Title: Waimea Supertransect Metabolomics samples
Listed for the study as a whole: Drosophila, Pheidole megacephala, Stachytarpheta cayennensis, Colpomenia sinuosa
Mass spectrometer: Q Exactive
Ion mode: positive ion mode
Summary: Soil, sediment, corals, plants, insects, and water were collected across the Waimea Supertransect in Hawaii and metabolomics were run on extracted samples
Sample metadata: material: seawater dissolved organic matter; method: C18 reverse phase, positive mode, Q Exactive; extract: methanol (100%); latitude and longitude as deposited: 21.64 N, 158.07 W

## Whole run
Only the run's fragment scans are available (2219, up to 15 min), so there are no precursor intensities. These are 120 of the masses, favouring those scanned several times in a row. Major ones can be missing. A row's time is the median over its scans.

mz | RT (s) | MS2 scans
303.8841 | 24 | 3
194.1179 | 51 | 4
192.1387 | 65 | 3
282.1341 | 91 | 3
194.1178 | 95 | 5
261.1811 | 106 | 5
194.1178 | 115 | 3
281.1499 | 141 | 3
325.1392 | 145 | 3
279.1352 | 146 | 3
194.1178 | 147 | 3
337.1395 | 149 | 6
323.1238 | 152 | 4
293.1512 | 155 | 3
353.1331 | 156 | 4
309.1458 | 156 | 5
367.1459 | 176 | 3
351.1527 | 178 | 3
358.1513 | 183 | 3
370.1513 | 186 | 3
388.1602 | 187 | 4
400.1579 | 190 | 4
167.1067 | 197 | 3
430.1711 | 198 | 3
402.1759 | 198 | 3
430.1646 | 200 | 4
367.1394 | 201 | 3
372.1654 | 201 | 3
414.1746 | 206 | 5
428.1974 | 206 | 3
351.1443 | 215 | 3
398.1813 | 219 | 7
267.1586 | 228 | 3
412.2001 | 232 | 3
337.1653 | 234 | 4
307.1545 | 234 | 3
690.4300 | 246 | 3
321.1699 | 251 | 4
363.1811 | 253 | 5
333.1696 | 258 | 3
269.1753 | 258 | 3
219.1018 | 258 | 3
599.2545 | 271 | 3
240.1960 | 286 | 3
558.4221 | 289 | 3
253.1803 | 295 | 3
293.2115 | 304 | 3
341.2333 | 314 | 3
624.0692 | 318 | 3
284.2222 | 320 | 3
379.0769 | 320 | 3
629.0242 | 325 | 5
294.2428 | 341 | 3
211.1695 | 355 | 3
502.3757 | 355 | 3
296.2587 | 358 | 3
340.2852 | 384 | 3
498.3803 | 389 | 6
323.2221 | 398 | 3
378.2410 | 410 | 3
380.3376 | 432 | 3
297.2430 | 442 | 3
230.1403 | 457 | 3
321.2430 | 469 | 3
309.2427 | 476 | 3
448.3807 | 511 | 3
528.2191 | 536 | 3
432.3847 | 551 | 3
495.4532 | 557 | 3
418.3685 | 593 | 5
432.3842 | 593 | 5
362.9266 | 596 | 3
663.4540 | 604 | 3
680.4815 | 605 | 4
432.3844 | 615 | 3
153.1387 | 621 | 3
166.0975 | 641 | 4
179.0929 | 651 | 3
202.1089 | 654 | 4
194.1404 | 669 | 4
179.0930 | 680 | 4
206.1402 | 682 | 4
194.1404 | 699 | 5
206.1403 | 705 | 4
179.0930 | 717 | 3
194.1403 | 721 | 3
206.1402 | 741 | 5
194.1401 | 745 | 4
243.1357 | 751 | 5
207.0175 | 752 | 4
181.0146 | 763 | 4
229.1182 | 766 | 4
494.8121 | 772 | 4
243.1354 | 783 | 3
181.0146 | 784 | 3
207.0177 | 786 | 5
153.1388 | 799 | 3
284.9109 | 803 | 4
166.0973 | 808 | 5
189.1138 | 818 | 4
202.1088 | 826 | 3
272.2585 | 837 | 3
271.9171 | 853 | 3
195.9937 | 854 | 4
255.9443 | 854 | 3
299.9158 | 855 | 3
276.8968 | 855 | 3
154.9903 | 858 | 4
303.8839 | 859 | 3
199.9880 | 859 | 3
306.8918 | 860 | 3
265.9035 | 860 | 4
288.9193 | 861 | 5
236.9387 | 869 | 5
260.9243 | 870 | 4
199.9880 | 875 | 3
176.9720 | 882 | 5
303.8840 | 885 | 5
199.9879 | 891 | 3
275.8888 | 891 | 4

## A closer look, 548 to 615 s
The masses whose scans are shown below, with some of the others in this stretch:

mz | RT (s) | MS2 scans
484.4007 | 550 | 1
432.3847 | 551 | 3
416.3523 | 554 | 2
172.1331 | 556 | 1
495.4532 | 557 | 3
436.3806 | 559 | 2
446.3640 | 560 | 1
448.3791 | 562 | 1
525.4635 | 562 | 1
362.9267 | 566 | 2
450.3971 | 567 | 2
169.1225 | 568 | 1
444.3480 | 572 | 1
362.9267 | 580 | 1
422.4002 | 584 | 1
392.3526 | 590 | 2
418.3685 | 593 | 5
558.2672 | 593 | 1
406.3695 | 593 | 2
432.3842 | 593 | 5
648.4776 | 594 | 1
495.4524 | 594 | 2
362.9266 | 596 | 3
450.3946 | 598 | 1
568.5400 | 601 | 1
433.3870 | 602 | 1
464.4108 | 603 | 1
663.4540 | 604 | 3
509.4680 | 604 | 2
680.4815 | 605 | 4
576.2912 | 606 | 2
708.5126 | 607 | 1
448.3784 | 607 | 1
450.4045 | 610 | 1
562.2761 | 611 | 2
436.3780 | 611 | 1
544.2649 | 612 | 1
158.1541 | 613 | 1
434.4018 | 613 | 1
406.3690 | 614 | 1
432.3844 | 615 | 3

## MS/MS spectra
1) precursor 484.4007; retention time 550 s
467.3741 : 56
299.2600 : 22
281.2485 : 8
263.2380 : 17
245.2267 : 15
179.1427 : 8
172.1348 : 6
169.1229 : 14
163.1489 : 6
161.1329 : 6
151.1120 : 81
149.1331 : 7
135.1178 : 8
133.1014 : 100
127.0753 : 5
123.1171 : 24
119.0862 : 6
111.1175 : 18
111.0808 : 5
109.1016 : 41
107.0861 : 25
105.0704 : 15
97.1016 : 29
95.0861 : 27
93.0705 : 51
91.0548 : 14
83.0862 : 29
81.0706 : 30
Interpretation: Composition C28H54NO5+; not identified further. Confidence 1.00. Likely class: Fatty Acyls.
Annotated peaks: 81.0706 C6H9+; 83.0862 C6H11+; 91.0548 C7H7+; 93.0705 C7H9+; 95.0861 C7H11+; 97.1016 C7H13+; 105.0704 C8H9+; 107.0861 C8H11+; 109.1016 C8H13+; 111.0808 C7H11O+; 111.1175 C8H15+; 119.0862 C9H11+; 123.1171 C9H15+; 127.0753 C7H11O2+; 133.1014 C10H13+; 135.1178 C10H15+; 149.1331 C11H17+; 151.1120 C10H15O+; 161.1329 C12H17+; 163.1489 C12H19+; 169.1229 C10H17O2+; 172.1348 C9H18NO2+; 245.2267 C18H29+; 263.2380 C18H31O+; 281.2485 C18H33O2+; 299.2600 C18H35O3+; 467.3741 C28H51O5+ (NH3 lost)

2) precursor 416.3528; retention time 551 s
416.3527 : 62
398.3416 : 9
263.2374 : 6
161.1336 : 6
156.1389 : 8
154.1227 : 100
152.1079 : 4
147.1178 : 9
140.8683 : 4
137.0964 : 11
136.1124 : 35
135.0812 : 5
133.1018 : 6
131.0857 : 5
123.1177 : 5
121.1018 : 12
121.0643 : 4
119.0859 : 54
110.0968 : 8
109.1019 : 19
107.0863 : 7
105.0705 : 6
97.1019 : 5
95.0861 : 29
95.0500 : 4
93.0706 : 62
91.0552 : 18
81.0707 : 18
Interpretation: Composition C27H46NO2+; not identified further. Confidence 1.00.
Annotated peaks: 81.0707 C6H9+; 91.0552 C7H7+; 93.0706 C7H9+; 95.0500 C6H7O+; 95.0861 C7H11+; 97.1019 C7H13+; 105.0705 C8H9+; 107.0863 C8H11+; 109.1019 C8H13+; 110.0968 C7H12N+; 119.0859 C9H11+; 121.0643 C8H9O+; 121.1018 C9H13+; 123.1177 C9H15+; 131.0857 C10H11+; 133.1018 C10H13+; 135.0812 C9H11O+; 136.1124 C9H14N+; 137.0964 C9H13O+; 147.1178 C11H15+; 152.1079 C9H14NO+; 154.1227 C9H16NO+; 156.1389 C9H18NO+; 161.1336 C12H17+; 263.2374 C18H31O+; 416.3527 C27H46NO2+ (precursor)

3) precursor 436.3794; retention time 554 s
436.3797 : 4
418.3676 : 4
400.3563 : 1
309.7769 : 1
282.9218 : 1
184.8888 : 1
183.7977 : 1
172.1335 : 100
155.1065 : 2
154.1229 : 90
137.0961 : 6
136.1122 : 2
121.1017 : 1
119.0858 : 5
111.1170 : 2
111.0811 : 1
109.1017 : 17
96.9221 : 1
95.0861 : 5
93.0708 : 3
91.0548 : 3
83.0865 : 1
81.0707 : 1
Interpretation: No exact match. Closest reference: FA 18:1 amide of gamma-aminobutyric acid ([M+H]+ 368.3159), shifted by +68.0626 (+C5H8). Likely C27H49NO3, observed as [M+H]+. Treat the relationship as a lead only.
Annotated peaks: 81.0707 C6H9+; 83.0865 C6H11+; 91.0548 C7H7+; 93.0708 C7H9+; 95.0861 C7H11+; 109.1017 C8H13+; 111.0811 C7H11O+; 111.1170 C8H15+; 121.1017 C9H13+; 154.1229 C9H16NO+; 155.1065 C9H15O2+; 172.1335 C9H18NO2+; 436.3797 C27H50NO3+ (precursor)

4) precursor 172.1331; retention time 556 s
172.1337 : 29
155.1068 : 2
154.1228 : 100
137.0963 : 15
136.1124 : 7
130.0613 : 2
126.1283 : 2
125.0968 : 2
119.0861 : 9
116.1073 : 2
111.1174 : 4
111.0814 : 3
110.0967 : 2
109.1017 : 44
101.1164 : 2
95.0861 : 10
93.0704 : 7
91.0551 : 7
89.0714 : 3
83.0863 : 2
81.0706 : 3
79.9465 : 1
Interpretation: gabapentin, C9H17NO2, [M+H]+, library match (level 2). SMILES C(N)C1(CC(=O)O)CCCCC1. Belongs to Organic acids and derivatives > Carboxylic acids and derivatives.
Annotated peaks: 81.0706 C6H9+ (C3H9NO2 lost); 91.0551 C7H7+; 93.0704 C7H9+; 95.0861 C7H11+ (C2H7NO2 lost); 109.1017 C8H13+ (CH5NO2 lost); 110.0967 C7H12N+ (C2H6O2 lost); 119.0861 C9H11+ (2 H2O + NH3 lost); 126.1283 C8H16N+ (CH2O2 lost); 136.1124 C9H14N+ (2 H2O lost); 137.0963 C9H13O+ (H2O + NH3 lost); 154.1228 C9H16NO+ (H2O lost); 155.1068 C9H15O2+ (NH3 lost); 172.1337 C9H18NO2+ (precursor)

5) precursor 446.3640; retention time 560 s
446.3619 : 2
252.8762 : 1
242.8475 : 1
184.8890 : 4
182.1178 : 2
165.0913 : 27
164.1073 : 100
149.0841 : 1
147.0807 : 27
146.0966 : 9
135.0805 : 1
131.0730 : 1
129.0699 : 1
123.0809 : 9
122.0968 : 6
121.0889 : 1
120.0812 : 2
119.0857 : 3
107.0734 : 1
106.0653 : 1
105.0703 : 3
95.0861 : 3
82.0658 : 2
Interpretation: Composition C28H48NO3+; not identified further. Confidence 0.99.
Annotated peaks: 122.0968 C8H12N+; 123.0809 C8H11O+; 146.0966 C10H12N+; 147.0807 C10H11O+; 164.1073 C10H14NO+; 165.0913 C10H13O2+; 446.3619 C28H48NO3+ (precursor)

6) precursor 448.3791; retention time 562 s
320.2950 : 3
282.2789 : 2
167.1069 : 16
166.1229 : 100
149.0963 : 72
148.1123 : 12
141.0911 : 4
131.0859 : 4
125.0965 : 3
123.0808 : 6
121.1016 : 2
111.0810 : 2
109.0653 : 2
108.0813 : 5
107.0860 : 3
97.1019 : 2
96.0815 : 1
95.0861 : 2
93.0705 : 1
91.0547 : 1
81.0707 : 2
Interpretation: Composition C28H50NO3+; not identified further. Confidence 0.99.
Annotated peaks: 108.0813 C7H10N+; 123.0808 C8H11O+; 131.0859 C10H11+; 148.1123 C10H14N+; 149.0963 C10H13O+; 166.1229 C10H16NO+; 167.1069 C10H15O2+

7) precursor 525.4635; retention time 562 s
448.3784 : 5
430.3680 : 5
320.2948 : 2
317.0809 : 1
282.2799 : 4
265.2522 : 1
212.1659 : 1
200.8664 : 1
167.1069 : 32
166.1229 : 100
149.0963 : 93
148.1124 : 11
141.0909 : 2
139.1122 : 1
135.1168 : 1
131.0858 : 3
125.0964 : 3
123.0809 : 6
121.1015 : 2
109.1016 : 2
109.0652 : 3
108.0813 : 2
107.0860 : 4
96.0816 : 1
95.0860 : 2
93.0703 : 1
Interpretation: Composition C31H61N2O4+; not identified further. Confidence 0.91.
Annotated peaks: 107.0860 C8H11+; 123.0809 C8H11O+; 148.1124 C10H14N+; 149.0963 C10H13O+; 166.1229 C10H16NO+; 167.1069 C10H15O2+

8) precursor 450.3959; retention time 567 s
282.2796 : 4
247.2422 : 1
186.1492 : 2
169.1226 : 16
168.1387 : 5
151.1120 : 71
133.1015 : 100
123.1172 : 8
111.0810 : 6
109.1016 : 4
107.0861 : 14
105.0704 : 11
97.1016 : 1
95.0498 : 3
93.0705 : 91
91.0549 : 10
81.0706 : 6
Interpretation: Composition C28H52NO3+; not identified further. Confidence 0.99.
Annotated peaks: 81.0706 C6H9+; 91.0549 C7H7+; 93.0705 C7H9+; 105.0704 C8H9+; 107.0861 C8H11+; 111.0810 C7H11O+; 123.1172 C9H15+; 133.1015 C10H13+; 151.1120 C10H15O+; 168.1387 C10H18NO+; 169.1226 C10H17O2+

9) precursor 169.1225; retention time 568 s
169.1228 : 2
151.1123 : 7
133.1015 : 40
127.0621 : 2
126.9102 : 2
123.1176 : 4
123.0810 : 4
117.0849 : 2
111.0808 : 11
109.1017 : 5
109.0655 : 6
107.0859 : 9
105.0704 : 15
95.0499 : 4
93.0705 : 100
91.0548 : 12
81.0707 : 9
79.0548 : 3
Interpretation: Composition C10H17O2+; not identified further. Confidence 1.00.
Annotated peaks: 81.0707 C6H9+ (C4H8O2 lost); 91.0548 C7H7+; 93.0705 C7H9+ (C3H8O2 lost); 95.0499 C6H7O+ (C4H10O lost); 105.0704 C8H9+; 107.0859 C8H11+ (C2H6O2 lost); 109.0655 C7H9O+ (C3H8O lost); 109.1017 C8H13+ (C2H4O2 lost); 111.0808 C7H11O+ (C3H6O lost); 123.0810 C8H11O+ (C2H6O lost); 123.1176 C9H15+ (CH2O2 lost); 133.1015 C10H13+ (2 H2O lost); 151.1123 C10H15O+ (H2O lost); 169.1228 C10H17O2+ (precursor)

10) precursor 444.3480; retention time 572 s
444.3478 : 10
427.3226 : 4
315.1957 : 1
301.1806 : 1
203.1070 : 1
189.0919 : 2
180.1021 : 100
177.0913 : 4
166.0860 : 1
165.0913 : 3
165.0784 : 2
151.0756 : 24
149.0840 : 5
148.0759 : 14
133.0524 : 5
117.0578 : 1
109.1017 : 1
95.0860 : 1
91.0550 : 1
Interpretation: Composition C28H46NO3+; not identified further. Confidence 0.96.
Annotated peaks: 148.0759 C9H10NO+; 151.0756 C9H11O2+; 177.0913 C11H13O2+; 180.1021 C10H14NO2+; 444.3478 C28H46NO3+ (precursor)

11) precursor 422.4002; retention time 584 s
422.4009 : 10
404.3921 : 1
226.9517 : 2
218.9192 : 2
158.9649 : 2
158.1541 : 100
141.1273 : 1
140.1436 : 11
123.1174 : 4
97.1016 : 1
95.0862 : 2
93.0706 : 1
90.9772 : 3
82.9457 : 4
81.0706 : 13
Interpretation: Composition C27H52NO2+; not identified further. Confidence 1.00.
Annotated peaks: 81.0706 C6H9+; 140.1436 C9H18N+; 158.1541 C9H20NO+; 422.4009 C27H52NO2+ (precursor)

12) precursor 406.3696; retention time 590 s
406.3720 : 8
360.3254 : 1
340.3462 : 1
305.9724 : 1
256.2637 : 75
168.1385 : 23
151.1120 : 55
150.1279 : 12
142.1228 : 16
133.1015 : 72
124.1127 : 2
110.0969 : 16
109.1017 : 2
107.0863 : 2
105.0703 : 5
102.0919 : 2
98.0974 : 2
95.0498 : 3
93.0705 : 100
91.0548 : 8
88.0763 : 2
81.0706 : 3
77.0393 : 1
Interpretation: Composition C26H48NO2+; not identified further. Confidence 0.96.
Annotated peaks: 91.0548 C7H7+; 93.0705 C7H9+; 105.0703 C8H9+; 110.0969 C7H12N+; 133.1015 C10H13+; 142.1228 C8H16NO+; 150.1279 C10H16N+; 151.1120 C10H15O+; 168.1385 C10H18NO+; 256.2637 C16H34NO+; 406.3720 C26H48NO2+ (precursor)

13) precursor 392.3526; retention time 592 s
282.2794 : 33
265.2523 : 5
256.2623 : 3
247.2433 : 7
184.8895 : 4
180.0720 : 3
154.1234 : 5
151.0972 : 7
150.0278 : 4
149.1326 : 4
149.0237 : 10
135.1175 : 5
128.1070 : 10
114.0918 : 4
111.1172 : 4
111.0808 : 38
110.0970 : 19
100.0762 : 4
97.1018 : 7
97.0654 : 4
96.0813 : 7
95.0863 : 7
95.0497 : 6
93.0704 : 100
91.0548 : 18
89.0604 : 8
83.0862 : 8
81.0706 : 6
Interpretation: Composition C25H46NO2+; not identified further. Confidence 0.93.
Annotated peaks: 81.0706 C6H9+; 83.0862 C6H11+; 91.0548 C7H7+; 93.0704 C7H9+; 95.0497 C6H7O+; 95.0863 C7H11+; 96.0813 C6H10N+; 97.1018 C7H13+; 110.0970 C7H12N+; 111.0808 C7H11O+; 114.0918 C6H12NO+; 128.1070 C7H14NO+; 135.1175 C10H15+; 154.1234 C9H16NO+; 247.2433 C18H31+; 282.2794 C18H36NO+

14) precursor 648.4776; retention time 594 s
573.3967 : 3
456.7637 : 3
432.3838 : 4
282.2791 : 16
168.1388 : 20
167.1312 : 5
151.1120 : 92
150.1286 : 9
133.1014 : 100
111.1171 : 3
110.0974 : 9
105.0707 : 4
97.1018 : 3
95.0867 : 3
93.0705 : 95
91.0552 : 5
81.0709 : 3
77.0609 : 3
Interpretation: Formula candidates: C45H62NO2+, score 0.64. If C45H62NO2+: assigned product ions: 432.3838 C28H50NO2+, 168.1388 C10H18NO+, 151.1120 C10H15O+, 150.1286 C10H16N+, 133.1014 C10H13+, 105.0707 C8H9+, 93.0705 C7H9+, 91.0552 C7H7+.

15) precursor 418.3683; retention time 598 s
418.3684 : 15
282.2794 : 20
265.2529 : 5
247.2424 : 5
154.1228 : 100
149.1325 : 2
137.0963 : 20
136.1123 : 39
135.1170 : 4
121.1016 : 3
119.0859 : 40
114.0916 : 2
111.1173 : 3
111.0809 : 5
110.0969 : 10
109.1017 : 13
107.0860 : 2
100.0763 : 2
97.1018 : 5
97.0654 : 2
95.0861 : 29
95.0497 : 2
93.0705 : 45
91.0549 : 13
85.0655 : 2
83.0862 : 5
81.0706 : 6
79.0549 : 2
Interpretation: Tentative composition C27H48NO2+. Confidence 0.60.
Annotated peaks: 81.0706 C6H9+; 83.0862 C6H11+; 91.0549 C7H7+; 93.0705 C7H9+; 95.0861 C7H11+; 97.1018 C7H13+; 109.1017 C8H13+; 110.0969 C7H12N+; 111.0809 C7H11O+; 119.0859 C9H11+; 136.1123 C9H14N+; 137.0963 C9H13O+; 154.1228 C9H16NO+; 247.2424 C18H31+; 265.2529 C18H33O+; 282.2794 C18H36NO+; 418.3684 C27H48NO2+ (precursor)

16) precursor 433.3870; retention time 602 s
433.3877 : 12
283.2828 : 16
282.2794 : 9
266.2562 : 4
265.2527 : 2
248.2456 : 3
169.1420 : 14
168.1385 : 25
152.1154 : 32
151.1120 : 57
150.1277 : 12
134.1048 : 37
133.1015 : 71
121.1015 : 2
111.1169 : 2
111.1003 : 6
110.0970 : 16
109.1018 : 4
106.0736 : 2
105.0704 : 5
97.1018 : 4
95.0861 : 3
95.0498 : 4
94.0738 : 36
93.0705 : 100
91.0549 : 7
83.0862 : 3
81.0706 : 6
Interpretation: Small ions: 133.1015 C10H13+, 110.0970 C7H12N+, 105.0704 C8H9+, 93.0705 C7H9+, 91.0549 C7H7+, 81.0706 C6H9+.

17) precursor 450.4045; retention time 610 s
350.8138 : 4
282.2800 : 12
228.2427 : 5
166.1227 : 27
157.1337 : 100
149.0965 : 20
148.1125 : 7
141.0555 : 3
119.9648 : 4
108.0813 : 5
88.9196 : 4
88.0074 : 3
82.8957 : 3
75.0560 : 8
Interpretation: Small ions: 149.0965 C10H13O+, 148.1125 C10H14N+, 75.0560 C2H7N2O+. Formula candidates: C27H52N3O2+, score 0.22.

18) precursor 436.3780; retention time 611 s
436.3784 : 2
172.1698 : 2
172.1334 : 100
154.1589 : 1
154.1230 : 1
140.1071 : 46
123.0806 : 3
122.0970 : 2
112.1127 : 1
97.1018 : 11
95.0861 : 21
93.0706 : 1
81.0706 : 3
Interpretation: Likely formula C27H49NO3 ([M+H]+, ion C27H50NO3+). Confidence 0.97.
Annotated peaks: 95.0861 C7H11+; 97.1018 C7H13+; 140.1071 C8H14NO+; 172.1334 C9H18NO2+; 436.3784 C27H50NO3+ (precursor)

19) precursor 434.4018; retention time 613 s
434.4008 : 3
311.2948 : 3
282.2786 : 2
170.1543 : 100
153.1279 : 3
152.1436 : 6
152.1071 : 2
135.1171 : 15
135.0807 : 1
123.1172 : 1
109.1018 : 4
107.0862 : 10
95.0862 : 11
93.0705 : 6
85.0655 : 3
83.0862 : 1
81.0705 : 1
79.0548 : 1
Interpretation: Likely formula C28H51NO2 ([M+H]+, ion C28H52NO2+). Confidence 0.76.
Annotated peaks: 93.0705 C7H9+; 95.0862 C7H11+; 107.0862 C8H11+; 135.1171 C10H15+; 152.1436 C10H18N+; 170.1543 C10H20NO+; 434.4008 C28H52NO2+ (precursor)

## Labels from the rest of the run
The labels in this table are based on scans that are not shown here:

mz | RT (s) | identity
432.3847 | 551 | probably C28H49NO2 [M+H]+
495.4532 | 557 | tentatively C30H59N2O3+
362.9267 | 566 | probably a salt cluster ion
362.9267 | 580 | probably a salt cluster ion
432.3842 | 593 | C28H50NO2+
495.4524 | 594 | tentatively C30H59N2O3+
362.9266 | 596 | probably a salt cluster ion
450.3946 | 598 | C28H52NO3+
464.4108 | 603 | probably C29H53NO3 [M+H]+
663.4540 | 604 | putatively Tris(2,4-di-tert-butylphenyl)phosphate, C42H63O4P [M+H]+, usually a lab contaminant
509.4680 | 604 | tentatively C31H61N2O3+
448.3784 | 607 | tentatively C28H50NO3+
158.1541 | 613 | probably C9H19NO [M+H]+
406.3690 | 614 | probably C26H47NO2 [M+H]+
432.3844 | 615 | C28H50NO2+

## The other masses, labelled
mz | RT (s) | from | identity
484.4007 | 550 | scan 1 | C28H54NO5+
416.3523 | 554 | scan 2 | C27H46NO2+
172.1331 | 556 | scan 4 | putatively gabapentin, C9H17NO2 [M+H]+
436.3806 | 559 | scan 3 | probably C27H49NO3 [M+H]+
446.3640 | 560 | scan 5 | C28H48NO3+
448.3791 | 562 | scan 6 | C28H50NO3+
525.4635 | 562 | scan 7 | C31H61N2O4+
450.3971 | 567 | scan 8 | C28H52NO3+
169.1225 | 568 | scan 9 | C10H17O2+
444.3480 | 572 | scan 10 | C28H46NO3+
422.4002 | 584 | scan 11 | C27H52NO2+
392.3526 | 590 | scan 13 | C25H46NO2+
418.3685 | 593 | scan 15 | tentatively C27H48NO2+
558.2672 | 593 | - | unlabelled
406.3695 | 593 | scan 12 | C26H48NO2+
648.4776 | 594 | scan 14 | unlabelled
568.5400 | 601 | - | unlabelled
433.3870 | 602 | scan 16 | unlabelled
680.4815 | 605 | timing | probably [M+NH4]+ of the molecule that gives 663.4540 (putatively Tris(2,4-di-tert-butylphenyl)phosphate), usually a lab contaminant
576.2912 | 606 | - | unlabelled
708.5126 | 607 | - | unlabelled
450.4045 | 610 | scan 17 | unlabelled
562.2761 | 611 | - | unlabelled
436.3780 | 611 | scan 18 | probably C27H49NO3 [M+H]+
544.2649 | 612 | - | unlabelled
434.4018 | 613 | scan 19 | probably C28H51NO2 [M+H]+

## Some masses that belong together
- At 604 s, 2 masses probably come from one molecule, putatively Tris(2,4-di-tert-butylphenyl)phosphate (C42H63O4P), usually a lab contaminant: 663.4540 [M+H]+ and 680.4815 [M+NH4]+.